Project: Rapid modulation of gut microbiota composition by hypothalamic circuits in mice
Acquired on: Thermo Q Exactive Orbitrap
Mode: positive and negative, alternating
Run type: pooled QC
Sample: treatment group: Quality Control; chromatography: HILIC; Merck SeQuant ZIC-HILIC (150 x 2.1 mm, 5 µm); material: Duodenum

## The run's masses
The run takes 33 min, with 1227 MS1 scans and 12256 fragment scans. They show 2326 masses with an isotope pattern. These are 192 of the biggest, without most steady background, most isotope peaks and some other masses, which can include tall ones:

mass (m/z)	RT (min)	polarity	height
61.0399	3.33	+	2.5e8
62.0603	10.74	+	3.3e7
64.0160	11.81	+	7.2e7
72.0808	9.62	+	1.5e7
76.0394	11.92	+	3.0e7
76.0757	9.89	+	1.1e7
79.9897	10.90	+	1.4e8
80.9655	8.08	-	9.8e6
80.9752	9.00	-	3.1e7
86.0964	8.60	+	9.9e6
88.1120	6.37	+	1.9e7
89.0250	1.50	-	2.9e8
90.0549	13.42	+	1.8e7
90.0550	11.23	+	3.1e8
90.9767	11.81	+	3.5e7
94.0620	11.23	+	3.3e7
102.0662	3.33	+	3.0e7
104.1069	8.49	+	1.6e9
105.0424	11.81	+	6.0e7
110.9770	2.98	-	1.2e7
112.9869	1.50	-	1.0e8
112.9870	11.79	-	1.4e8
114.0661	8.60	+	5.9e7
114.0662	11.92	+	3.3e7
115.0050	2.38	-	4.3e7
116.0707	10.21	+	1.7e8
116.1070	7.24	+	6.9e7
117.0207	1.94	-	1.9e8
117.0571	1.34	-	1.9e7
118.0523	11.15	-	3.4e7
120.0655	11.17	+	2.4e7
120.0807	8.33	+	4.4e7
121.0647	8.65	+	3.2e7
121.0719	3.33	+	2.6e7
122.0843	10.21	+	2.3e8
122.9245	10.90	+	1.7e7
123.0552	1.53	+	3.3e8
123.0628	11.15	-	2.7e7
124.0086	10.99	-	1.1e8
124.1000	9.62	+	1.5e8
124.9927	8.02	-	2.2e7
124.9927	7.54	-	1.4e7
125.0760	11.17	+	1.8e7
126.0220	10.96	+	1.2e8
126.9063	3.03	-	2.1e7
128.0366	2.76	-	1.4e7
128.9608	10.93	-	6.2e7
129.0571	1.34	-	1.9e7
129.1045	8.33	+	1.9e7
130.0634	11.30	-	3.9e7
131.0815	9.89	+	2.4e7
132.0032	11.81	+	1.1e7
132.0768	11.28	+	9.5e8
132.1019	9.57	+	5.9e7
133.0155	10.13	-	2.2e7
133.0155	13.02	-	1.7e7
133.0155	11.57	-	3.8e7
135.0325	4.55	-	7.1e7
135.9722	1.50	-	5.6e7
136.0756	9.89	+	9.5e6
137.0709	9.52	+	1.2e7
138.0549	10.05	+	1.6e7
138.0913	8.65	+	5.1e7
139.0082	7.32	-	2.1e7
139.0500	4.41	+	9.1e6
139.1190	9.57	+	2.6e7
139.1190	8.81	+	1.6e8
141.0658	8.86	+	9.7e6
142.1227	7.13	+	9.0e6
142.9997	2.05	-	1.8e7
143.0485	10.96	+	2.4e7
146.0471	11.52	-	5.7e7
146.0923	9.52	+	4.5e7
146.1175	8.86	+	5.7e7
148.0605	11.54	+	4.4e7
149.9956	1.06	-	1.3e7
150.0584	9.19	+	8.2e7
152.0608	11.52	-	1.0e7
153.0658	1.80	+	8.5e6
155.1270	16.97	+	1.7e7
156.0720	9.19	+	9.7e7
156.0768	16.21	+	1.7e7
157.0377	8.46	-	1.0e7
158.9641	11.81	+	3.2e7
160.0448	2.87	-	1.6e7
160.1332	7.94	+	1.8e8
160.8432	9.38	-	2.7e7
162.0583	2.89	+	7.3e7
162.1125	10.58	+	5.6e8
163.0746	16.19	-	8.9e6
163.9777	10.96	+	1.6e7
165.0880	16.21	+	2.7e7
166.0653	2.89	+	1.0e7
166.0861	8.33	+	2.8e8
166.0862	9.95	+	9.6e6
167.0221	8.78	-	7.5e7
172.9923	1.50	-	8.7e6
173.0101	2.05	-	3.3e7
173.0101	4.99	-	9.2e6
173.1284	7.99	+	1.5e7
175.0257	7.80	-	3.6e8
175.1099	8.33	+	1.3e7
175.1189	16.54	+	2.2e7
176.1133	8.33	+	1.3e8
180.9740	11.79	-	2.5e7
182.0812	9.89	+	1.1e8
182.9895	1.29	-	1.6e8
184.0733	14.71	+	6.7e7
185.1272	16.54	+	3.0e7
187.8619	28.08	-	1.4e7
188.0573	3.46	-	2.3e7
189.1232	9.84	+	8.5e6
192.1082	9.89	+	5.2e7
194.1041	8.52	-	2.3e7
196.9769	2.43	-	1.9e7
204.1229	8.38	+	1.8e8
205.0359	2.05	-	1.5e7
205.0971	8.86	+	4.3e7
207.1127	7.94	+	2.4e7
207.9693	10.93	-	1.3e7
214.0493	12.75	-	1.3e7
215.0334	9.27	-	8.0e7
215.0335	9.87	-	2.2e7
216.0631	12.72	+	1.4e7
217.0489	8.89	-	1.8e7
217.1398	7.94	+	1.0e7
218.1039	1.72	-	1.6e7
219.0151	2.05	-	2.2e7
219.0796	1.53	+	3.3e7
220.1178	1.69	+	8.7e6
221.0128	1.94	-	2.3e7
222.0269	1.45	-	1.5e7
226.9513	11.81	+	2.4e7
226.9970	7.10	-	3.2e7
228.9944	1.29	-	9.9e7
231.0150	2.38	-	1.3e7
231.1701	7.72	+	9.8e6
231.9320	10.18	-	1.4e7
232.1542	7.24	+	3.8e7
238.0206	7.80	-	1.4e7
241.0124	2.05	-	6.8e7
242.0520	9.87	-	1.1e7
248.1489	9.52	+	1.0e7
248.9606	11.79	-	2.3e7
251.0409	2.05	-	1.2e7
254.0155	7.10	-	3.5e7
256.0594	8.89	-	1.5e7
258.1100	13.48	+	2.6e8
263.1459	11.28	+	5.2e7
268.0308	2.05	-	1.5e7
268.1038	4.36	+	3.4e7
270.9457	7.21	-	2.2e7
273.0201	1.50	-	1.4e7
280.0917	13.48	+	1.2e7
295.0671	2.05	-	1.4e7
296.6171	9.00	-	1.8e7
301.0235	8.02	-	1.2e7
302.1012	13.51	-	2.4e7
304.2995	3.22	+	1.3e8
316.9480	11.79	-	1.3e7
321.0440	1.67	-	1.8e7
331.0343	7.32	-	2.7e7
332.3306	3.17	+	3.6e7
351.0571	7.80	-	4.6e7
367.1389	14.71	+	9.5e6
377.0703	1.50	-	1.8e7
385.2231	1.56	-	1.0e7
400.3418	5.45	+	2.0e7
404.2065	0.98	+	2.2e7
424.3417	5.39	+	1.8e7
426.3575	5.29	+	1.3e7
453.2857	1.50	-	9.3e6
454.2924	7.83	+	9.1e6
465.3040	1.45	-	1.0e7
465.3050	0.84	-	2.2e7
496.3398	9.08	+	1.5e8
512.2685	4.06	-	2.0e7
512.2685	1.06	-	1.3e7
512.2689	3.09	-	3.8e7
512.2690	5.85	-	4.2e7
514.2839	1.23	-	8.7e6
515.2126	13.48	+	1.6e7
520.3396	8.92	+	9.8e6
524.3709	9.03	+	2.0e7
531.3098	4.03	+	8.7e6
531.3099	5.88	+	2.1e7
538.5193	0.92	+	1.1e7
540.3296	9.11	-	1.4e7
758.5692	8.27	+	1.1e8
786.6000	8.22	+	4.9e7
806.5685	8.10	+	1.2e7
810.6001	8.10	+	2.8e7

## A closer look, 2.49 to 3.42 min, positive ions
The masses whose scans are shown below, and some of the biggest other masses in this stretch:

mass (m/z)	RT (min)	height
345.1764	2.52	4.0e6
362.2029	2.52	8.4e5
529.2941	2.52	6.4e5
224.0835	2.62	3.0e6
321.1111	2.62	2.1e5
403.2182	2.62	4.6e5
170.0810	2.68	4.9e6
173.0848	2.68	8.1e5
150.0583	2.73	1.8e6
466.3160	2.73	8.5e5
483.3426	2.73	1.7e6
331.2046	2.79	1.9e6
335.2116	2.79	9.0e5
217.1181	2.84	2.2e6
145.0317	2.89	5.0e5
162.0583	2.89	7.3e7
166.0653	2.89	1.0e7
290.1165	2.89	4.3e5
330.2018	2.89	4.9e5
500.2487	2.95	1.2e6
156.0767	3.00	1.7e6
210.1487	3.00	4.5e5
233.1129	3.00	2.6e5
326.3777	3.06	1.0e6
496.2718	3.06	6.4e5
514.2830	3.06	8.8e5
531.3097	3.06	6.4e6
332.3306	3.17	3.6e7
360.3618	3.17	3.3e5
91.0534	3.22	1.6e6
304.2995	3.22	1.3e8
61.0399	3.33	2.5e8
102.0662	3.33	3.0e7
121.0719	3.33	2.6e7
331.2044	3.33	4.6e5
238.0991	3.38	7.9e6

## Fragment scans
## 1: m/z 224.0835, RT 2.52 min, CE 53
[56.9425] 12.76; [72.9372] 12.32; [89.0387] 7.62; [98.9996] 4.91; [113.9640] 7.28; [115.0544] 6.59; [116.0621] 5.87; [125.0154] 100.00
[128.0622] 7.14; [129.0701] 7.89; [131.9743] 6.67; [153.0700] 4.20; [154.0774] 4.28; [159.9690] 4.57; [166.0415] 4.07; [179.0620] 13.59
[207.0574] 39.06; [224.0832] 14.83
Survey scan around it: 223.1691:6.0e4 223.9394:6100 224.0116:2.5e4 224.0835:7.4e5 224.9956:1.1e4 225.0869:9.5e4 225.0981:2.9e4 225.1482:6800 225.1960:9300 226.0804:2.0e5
Composition C12H15ClNO+; not identified further.
Peak formulas, by exact mass:
  89.0387 C7H5+ (C5H10ClNO lost)
  98.9996 C5H4Cl+ (C7H11NO lost)
  115.0544 C9H7+ (C3H8ClNO lost)
  125.0154 C7H6Cl+ (C5H9NO lost)
  129.0701 C10H9+ (C2H6ClNO lost)
  166.0415 C9H9ClN+ (C3H6O lost)
  179.0620 C11H12Cl+ (CH3NO lost)
  207.0574 C12H12ClO+ (NH3 lost)
  224.0832 precursor

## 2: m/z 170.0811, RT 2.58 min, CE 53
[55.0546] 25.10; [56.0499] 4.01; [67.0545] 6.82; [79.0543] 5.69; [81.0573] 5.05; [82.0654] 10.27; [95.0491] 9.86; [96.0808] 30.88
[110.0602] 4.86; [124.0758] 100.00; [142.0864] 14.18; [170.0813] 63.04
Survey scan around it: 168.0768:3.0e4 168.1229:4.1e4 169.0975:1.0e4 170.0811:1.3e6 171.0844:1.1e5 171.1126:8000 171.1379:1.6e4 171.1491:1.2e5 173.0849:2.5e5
Composition C8H12NO3+; not identified further.
Peak formulas, by exact mass:
  55.0546 C4H7+ (C4H5NO3 lost)
  56.0499 C3H6N+ (C5H6O3 lost)
  67.0545 C5H7+ (C3H5NO3 lost)
  79.0543 C6H7+ (C2H5NO3 lost)
  82.0654 C5H8N+ (C3H4O3 lost)
  95.0491 C6H7O+ (C2H5NO2 lost)
  96.0808 C6H10N+ (C2H2O3 lost)
  110.0602 C6H8NO+ (C2H4O2 lost)
  124.0758 C7H10NO+ (CH2O2 lost)
  142.0864 C7H12NO2+ (CO lost)
  170.0813 precursor

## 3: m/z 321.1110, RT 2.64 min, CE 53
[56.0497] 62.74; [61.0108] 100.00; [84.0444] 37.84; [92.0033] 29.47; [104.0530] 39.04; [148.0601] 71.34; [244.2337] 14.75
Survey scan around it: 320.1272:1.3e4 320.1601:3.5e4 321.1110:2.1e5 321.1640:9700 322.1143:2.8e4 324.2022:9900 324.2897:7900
Ion C12H21N2O6S+, likely [M+H]+ of C12H20N2O6S; structure open. Likely class: Carboxylic acids and derivatives.
Peak formulas, by exact mass:
  56.0497 C3H6N+
  61.0108 C2H5S+
  84.0444 C4H6NO+
  104.0530 C4H10NS+
  148.0601 C5H10NO4+ (C7H11NO2S lost)
Chance of each structure for C12H20N2O6S [M+H]+:
  CSCCC(NC(C)=O)C(=O)NC(CCC(=O)O)C(=O)O (in silico), p=0.23
  not listed, p=0.77

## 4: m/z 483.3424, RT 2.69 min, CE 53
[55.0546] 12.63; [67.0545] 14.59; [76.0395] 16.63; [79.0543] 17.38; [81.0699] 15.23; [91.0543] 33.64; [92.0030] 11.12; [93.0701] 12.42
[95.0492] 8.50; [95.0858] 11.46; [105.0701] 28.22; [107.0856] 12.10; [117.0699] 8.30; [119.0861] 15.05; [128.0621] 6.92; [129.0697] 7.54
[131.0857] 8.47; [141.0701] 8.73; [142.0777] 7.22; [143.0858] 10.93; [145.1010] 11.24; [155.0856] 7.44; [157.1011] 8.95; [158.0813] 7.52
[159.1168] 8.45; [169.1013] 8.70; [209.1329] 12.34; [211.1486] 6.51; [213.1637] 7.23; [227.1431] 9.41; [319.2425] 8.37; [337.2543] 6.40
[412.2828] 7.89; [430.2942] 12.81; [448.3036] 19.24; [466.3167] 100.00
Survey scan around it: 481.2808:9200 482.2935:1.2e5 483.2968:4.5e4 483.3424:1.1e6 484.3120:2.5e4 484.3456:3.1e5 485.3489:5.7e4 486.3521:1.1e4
Likely glycocholic acid, CC(CCC(=O)NCC(=O)O)C1CCC2C3C(O)CC4CC(O)CCC4(C)C3CC(O)C12C or a close isomer (C26H43NO6, [M+NH4]+).
Peak formulas, by exact mass:
  55.0546 C4H7+
  67.0545 C5H7+
  76.0395 C2H6NO2+
  79.0543 C6H7+
  81.0699 C6H9+
  91.0543 C7H7+
  93.0701 C7H9+
  95.0492 C6H7O+
  95.0858 C7H11+
  105.0701 C8H9+
  107.0856 C8H11+
  117.0699 C9H9+
  119.0861 C9H11+
  129.0697 C10H9+
  131.0857 C10H11+
  141.0701 C11H9+
  143.0858 C11H11+
  145.1010 C11H13+
  155.0856 C12H11+
  157.1011 C12H13+
  158.0813 C7H12NO3+
  159.1168 C12H15+
  169.1013 C13H13+
  209.1329 C16H17+
  211.1486 C16H19+
  213.1637 C16H21+
  227.1431 C16H19O+
  319.2425 C24H31+
  466.3167 C26H44NO6+ (NH3 lost)
Chance of each structure for C26H43NO6 [M+NH4]+:
  glycocholic acid, CC(CCC(=O)NCC(=O)O)C1CCC2C3C(O)CC4CC(O)CCC4(C)C3CC(O)C12C, p=0.16
  CC(CCC(=O)O)C1CCC2C3C(O)CC4CC(NCC(=O)O)CCC4(C)C3CC(O)C12C, p=0.15
  glycohyocholic acid, CC(CCC(=O)NCC(=O)O)C1CCC2C3C(O)C(O)C4CC(O)CCC4(C)C3CCC12C, p=0.03
  not listed, p=0.66

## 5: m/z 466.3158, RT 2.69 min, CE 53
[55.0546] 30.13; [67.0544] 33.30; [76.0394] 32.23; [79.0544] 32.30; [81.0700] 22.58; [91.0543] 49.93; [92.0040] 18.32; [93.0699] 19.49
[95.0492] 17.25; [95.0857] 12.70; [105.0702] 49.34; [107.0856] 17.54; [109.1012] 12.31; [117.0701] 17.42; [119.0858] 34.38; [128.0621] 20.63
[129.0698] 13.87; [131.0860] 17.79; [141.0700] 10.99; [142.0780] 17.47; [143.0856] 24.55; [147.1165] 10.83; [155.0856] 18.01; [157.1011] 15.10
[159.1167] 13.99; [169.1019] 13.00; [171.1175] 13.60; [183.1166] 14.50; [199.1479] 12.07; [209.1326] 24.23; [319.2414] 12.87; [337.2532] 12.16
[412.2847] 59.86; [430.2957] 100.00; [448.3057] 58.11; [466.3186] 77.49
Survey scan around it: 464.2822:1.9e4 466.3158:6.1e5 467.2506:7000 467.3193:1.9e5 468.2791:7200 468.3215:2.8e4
Comes out with scan 4, and together they fit one molecule, C26H43NO6, as [M+NH4]+ there and [M+H]+ here. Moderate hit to glycocholic acid, CC(CCC(=O)NCC(=O)O)C1CCC2C3C(O)CC4CC(O)CCC4(C)C3CC(O)C12C; C26H43NO6 as [M+H]+. The formula is firmer than the structure.
Peak formulas, by exact mass:
  55.0546 C4H7+
  67.0544 C5H7+
  76.0394 C2H6NO2+
  79.0544 C6H7+
  81.0700 C6H9+
  91.0543 C7H7+
  93.0699 C7H9+
  95.0857 C7H11+
  105.0702 C8H9+
  107.0856 C8H11+
  109.1012 C8H13+
  119.0858 C9H11+
  131.0860 C10H11+
  143.0856 C11H11+
  147.1165 C11H15+
  155.0856 C12H11+
  157.1011 C12H13+
  159.1167 C12H15+
  169.1019 C13H13+
  171.1175 C13H15+
  183.1166 C14H15+
  199.1479 C15H19+
  209.1326 C16H17+
  319.2414 C24H31+
  337.2532 C24H33O+
  412.2847 C26H38NO3+ (3 H2O lost)
  430.2957 C26H40NO4+ (2 H2O lost)
  448.3057 C26H42NO5+ (H2O lost)
  466.3186 precursor

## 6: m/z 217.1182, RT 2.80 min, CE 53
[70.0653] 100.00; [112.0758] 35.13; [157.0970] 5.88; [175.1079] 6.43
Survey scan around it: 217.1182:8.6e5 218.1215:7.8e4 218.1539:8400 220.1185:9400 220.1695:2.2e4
Formula C9H16N2O4, ion [M+H]+. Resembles 2,5-Bis(acetylamino)pentanoic acid (CC(=O)NCCCC(NC(C)=O)C(=O)O) but not peak for peak; possibly an isomer.
Peak formulas, by exact mass:
  70.0653 C4H8N+ (C5H9NO4 lost)
  112.0758 C6H10NO+ (C3H7NO3 lost)
  157.0970 C7H13N2O2+ (C2H4O2 lost)
  175.1079 C7H15N2O3+ (C2H2O lost)

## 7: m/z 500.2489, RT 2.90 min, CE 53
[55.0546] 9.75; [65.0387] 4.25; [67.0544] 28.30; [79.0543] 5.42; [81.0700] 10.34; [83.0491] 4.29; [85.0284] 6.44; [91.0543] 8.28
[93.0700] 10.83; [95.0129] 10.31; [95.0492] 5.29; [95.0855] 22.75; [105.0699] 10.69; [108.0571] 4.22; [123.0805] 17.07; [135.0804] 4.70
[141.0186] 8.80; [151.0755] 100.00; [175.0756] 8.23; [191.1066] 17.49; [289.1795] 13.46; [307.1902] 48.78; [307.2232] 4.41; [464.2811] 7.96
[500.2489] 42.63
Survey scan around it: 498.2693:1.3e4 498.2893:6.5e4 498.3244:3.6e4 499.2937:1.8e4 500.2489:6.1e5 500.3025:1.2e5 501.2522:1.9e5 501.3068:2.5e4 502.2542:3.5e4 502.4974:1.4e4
Ion C24H38NO10+, likely [M+NH4]+ of C24H34O10; structure open.
Peak formulas, by exact mass:
  55.0546 C4H7+
  65.0387 C5H5+
  67.0544 C5H7+
  79.0543 C6H7+
  81.0700 C6H9+
  83.0491 C5H7O+
  85.0284 C4H5O2+
  91.0543 C7H7+
  93.0700 C7H9+
  95.0129 C5H3O2+
  95.0492 C6H7O+
  95.0855 C7H11+
  105.0699 C8H9+
  123.0805 C8H11O+
  135.0804 C9H11O+
  141.0186 C6H5O4+
  151.0755 C9H11O2+
  175.0756 C11H11O2+
  191.1066 C12H15O2+
  289.1795 C18H25O3+
  307.1902 C18H27O4+ (C6H11NO6 lost)
  500.2489 precursor

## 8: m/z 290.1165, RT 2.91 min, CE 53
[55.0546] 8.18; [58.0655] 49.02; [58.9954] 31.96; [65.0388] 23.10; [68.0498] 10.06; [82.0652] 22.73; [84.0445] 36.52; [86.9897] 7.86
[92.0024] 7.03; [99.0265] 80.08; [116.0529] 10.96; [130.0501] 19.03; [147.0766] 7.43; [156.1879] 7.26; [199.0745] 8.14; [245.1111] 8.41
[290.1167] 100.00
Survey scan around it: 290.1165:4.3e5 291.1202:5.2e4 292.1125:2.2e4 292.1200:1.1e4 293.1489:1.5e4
Best formula C11H19N3O4S as [M+H]+; not identified further.
Peak formulas, by exact mass:
  55.0546 C4H7+
  58.0655 C3H8N+
  58.9954 C2H3S+
  65.0388 C5H5+
  68.0498 C4H6N+
  82.0652 C5H8N+
  84.0445 C4H6NO+
  86.9897 C3H3OS+
  99.0265 C5H7S+ (C6H13N3O4 lost)
  116.0529 C5H10NS+ (C6H10N2O4 lost)
  130.0501 C5H8NO3+ (C6H12N2OS lost)
  147.0766 C5H11N2O3+ (C6H9NOS lost)
  199.0745 C5H15N2O4S+ (C6H5N lost)
  290.1167 precursor

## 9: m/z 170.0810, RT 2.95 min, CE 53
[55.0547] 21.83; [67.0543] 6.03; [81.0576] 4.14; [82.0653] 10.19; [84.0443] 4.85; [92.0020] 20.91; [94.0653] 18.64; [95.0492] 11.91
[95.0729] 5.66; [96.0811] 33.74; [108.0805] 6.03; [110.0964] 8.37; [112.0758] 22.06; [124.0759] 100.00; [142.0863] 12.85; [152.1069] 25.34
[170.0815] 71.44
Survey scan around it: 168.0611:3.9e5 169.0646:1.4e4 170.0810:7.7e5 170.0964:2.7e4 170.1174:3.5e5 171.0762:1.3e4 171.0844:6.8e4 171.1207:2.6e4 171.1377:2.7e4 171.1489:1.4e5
Composition C8H12NO3+; not identified further.
Peak formulas, by exact mass:
  55.0547 C4H7+ (C4H5NO3 lost)
  67.0543 C5H7+ (C3H5NO3 lost)
  82.0653 C5H8N+ (C3H4O3 lost)
  84.0443 C4H6NO+ (C4H6O2 lost)
  94.0653 C6H8N+ (C2H4O3 lost)
  95.0492 C6H7O+ (C2H5NO2 lost)
  96.0811 C6H10N+ (C2H2O3 lost)
  108.0805 C7H10N+ (CH2O3 lost)
  112.0758 C6H10NO+ (C2H2O2 lost)
  124.0759 C7H10NO+ (CH2O2 lost)
  142.0863 C7H12NO2+ (CO lost)
  170.0815 precursor

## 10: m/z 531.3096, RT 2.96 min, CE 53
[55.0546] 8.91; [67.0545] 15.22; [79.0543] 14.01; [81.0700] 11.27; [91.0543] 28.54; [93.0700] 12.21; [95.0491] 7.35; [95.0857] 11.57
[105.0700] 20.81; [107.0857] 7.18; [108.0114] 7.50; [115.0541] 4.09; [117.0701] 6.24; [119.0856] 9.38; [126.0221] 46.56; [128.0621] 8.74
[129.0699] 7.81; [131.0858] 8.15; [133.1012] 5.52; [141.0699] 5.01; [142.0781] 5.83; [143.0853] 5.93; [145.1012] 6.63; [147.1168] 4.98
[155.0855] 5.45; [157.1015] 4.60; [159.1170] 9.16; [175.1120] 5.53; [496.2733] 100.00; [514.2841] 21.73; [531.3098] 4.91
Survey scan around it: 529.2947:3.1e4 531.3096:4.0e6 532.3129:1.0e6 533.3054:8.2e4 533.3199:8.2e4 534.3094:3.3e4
Ion formula probably C26H47N2O7S+. Another ion of the same compound would help confirm this.
Peak formulas, by exact mass:
  55.0546 C4H7+
  67.0545 C5H7+
  79.0543 C6H7+
  81.0700 C6H9+
  91.0543 C7H7+
  93.0700 C7H9+
  95.0491 C6H7O+
  95.0857 C7H11+
  105.0700 C8H9+
  107.0857 C8H11+
  108.0114 C2H6NO2S+
  115.0541 C9H7+
  117.0701 C9H9+
  119.0856 C9H11+
  126.0221 C2H8NO3S+
  129.0699 C10H9+
  131.0858 C10H11+
  133.1012 C10H13+
  141.0699 C11H9+
  143.0853 C11H11+
  145.1012 C11H13+
  147.1168 C11H15+
  155.0855 C12H11+
  157.1015 C12H13+
  159.1170 C12H15+
  175.1120 C12H15O+
  496.2733 C26H42NO6S+ (H2O + NH3 lost)
  514.2841 C26H44NO7S+ (NH3 lost)
  531.3098 precursor

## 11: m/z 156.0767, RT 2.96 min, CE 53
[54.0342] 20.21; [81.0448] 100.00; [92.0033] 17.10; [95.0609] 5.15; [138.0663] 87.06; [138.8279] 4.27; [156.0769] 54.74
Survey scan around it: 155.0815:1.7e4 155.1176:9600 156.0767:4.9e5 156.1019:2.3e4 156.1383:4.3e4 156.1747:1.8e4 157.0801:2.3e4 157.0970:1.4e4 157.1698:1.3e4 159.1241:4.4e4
Ion C6H10N3O2+, likely [M+H]+ of C6H9N3O2; structure open.
Peak formulas, by exact mass:
  54.0342 C3H4N+ (C3H6N2O2 lost)
  81.0448 C4H5N2+ (C2H5NO2 lost)
  95.0609 C5H7N2+ (CH3NO2 lost)
  138.0663 C6H8N3O+ (H2O lost)
  156.0769 precursor
Chance of each structure for C6H9N3O2 [M+H]+:
  Bacimethrin, COc1ncc(CO)c(N)n1, p=0.23
  not listed, p=0.77

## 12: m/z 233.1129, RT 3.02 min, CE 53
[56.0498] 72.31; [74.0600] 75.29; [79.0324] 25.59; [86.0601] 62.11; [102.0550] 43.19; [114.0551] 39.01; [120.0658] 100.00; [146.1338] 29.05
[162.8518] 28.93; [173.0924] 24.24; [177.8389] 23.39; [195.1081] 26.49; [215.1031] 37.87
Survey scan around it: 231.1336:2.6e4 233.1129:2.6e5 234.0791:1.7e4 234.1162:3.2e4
Ion C9H17N2O5+, likely [M+H]+ of C9H16N2O5; structure open. Likely class: Carboxylic acids and derivatives.
Peak formulas, by exact mass:
  56.0498 C3H6N+ (C6H11NO5 lost)
  74.0600 C3H8NO+ (C6H9NO4 lost)
  86.0601 C4H8NO+ (C5H9NO4 lost)
  102.0550 C4H8NO2+ (C5H9NO3 lost)
  114.0551 C5H8NO2+ (C4H9NO3 lost)
  120.0658 C4H10NO3+ (C5H7NO2 lost)
  173.0924 C7H13N2O3+ (C2H4O2 lost)
  215.1031 C9H15N2O4+ (H2O lost)
Chance of each structure for C9H16N2O5 [M+H]+:
  2-[[(2S)-2-acetamidopropanoyl]amino]-3-hydroxybutanoic acid, CC(=O)NC(C)C(=O)NC(C(=O)O)C(C)O (in silico), p=0.14
  2-(2-acetamidopropanoylamino)-4-hydroxybutanoic acid, CC(=O)NC(C)C(=O)NC(CCO)C(=O)O, p=0.06
  not listed, p=0.80

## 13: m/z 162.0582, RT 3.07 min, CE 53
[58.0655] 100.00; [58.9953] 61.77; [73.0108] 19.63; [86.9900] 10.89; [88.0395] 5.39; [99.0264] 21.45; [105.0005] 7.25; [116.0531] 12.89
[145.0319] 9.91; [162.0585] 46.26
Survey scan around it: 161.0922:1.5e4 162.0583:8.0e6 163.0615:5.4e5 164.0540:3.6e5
Ion C6H12NO2S+, likely [M+H]+ of C6H11NO2S; structure open.
Peak formulas, by exact mass:
  58.0655 C3H8N+ (C3H4O2S lost)
  58.9953 C2H3S+ (C4H9NO2 lost)
  73.0108 C3H5S+ (C3H7NO2 lost)
  86.9900 C3H3OS+ (C3H9NO lost)
  88.0395 C3H6NO2+ (C3H6S lost)
  99.0264 C5H7S+ (CH5NO2 lost)
  105.0005 C3H5O2S+ (C3H7N lost)
  116.0531 C5H10NS+ (CH2O2 lost)
  145.0319 C6H9O2S+ (NH3 lost)
  162.0585 precursor
Chance of each structure for C6H11NO2S [M+H]+:
  CC1(C)NC(C(=O)O)CS1, p=0.29
  2-ethyl-1,3-thiazolidine-4-carboxylic acid, CCC1NC(C(=O)O)CS1, p=0.24
  6-methylthiomorpholine-3-carboxylic acid, CC1CNC(C(=O)O)CS1, p=0.04
  not listed, p=0.43

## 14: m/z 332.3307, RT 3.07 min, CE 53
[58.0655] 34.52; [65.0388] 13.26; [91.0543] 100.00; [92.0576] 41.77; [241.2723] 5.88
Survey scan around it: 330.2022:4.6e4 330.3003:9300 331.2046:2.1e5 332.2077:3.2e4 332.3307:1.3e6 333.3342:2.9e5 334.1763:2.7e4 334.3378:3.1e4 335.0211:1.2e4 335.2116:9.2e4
[M]+ of C23H42N: Benzyl-dimethyl-tetradecylammonium, CCCCCCCCCCCCCC[N+](C)(C)Cc1ccccc1, or an isomer much like it.
Peak formulas, by exact mass:
  58.0655 C3H8N+
  65.0388 C5H5+
  91.0543 C7H7+

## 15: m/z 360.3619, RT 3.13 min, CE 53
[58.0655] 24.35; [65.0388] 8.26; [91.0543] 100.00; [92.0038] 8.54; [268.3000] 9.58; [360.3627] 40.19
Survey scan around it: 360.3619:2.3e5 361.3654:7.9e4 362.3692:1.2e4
[M]+ of C25H46N: Cetalkonium, CCCCCCCCCCCCCCCC[N+](C)(C)Cc1ccccc1, or an isomer much like it. Likely class: Benzene and substituted derivatives.
Peak formulas, by exact mass:
  58.0655 C3H8N+
  65.0388 C5H5+
  91.0543 C7H7+
  268.3000 C18H38N+ (C7H8 lost)
  360.3627 precursor

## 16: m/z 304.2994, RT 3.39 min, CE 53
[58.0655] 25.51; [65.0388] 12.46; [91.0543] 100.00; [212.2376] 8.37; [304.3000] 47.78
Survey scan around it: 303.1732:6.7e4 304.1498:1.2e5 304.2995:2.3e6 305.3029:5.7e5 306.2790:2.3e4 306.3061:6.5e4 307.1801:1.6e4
[M]+ of C21H38N: Benzododecinium, CCCCCCCCCCCC[N+](C)(C)Cc1ccccc1, or an isomer much like it. Likely class: Benzene and substituted derivatives.
Peak formulas, by exact mass:
  58.0655 C3H8N+
  65.0388 C5H5+
  91.0543 C7H7+
  212.2376 C14H30N+ (C7H8 lost)
  304.3000 precursor

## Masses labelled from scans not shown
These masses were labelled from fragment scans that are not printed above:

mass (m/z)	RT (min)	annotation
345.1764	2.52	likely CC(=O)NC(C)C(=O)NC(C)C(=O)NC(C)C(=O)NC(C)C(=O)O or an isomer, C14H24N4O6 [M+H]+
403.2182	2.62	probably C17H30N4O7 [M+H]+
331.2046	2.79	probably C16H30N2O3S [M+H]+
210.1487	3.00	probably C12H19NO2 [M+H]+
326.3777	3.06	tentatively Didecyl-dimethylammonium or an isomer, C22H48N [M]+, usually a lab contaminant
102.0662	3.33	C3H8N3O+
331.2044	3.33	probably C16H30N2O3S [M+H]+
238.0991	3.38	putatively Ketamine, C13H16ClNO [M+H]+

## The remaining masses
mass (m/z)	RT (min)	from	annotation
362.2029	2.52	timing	probably [M+NH4]+ of the molecule that gives 345.1764 (C14H24N4O6)
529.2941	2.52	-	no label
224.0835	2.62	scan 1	C12H15ClNO+
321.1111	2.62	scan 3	probably C12H20N2O6S [M+H]+
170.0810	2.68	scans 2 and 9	C8H12NO3+
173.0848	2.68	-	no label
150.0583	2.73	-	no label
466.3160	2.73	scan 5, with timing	probably [M+H]+ of the molecule that gives 483.3426 (likely glycocholic acid or an isomer)
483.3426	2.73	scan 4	likely glycocholic acid or an isomer, C26H43NO6 [M+NH4]+
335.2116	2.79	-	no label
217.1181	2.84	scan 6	tentatively 2,5-Bis(acetylamino)pentanoic acid or an isomer, C9H16N2O4 [M+H]+
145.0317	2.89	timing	probably [M+H-NH3]+ of the molecule that gives 162.0583 (C6H11NO2S)
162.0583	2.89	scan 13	probably C6H11NO2S [M+H]+
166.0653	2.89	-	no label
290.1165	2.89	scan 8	probably C11H19N3O4S [M+H]+
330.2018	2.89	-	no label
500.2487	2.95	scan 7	probably C24H34O10 [M+NH4]+
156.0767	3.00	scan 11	probably C6H9N3O2 [M+H]+
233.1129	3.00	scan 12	probably C9H16N2O5 [M+H]+
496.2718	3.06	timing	probably [M+H-H2O]+ of the molecule that gives 531.3097 (tentatively C26H43NO7S)
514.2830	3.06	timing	probably [M+H]+ of the molecule that gives 531.3097 (tentatively C26H43NO7S)
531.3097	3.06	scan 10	tentatively C26H47N2O7S+, which with 514.2830 and 496.2718 fits [M+NH4]+ of C26H43NO7S
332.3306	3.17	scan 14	Benzyl-dimethyl-tetradecylammonium or an isomer, C23H42N [M]+, usually a lab contaminant
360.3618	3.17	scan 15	Cetalkonium or an isomer, C25H46N [M]+, usually a lab contaminant
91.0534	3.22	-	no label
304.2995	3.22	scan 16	Benzododecinium or an isomer, C21H38N [M]+, usually a lab contaminant
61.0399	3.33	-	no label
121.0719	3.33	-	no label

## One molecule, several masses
- At 2.52 min, 2 masses probably come from one molecule, likely CC(=O)NC(C)C(=O)NC(C)C(=O)NC(C)C(=O)NC(C)C(=O)O or an isomer (C14H24N4O6): 345.1764 [M+H]+ and 362.2029 [M+NH4]+.
- At 2.73 min, 2 masses probably come from one molecule, likely glycocholic acid or an isomer (C26H43NO6): 483.3426 [M+NH4]+ and 466.3160 [M+H]+.
- At 2.89 min, 2 masses probably come from one molecule, C6H11NO2S: 162.0583 [M+H]+ and 145.0317 [M+H-NH3]+.
- At 3.06 min, 3 masses probably come from one molecule, C26H43NO7S: 531.3097 [M+NH4]+, 514.2830 [M+H]+ and 496.2718 [M+H-H2O]+.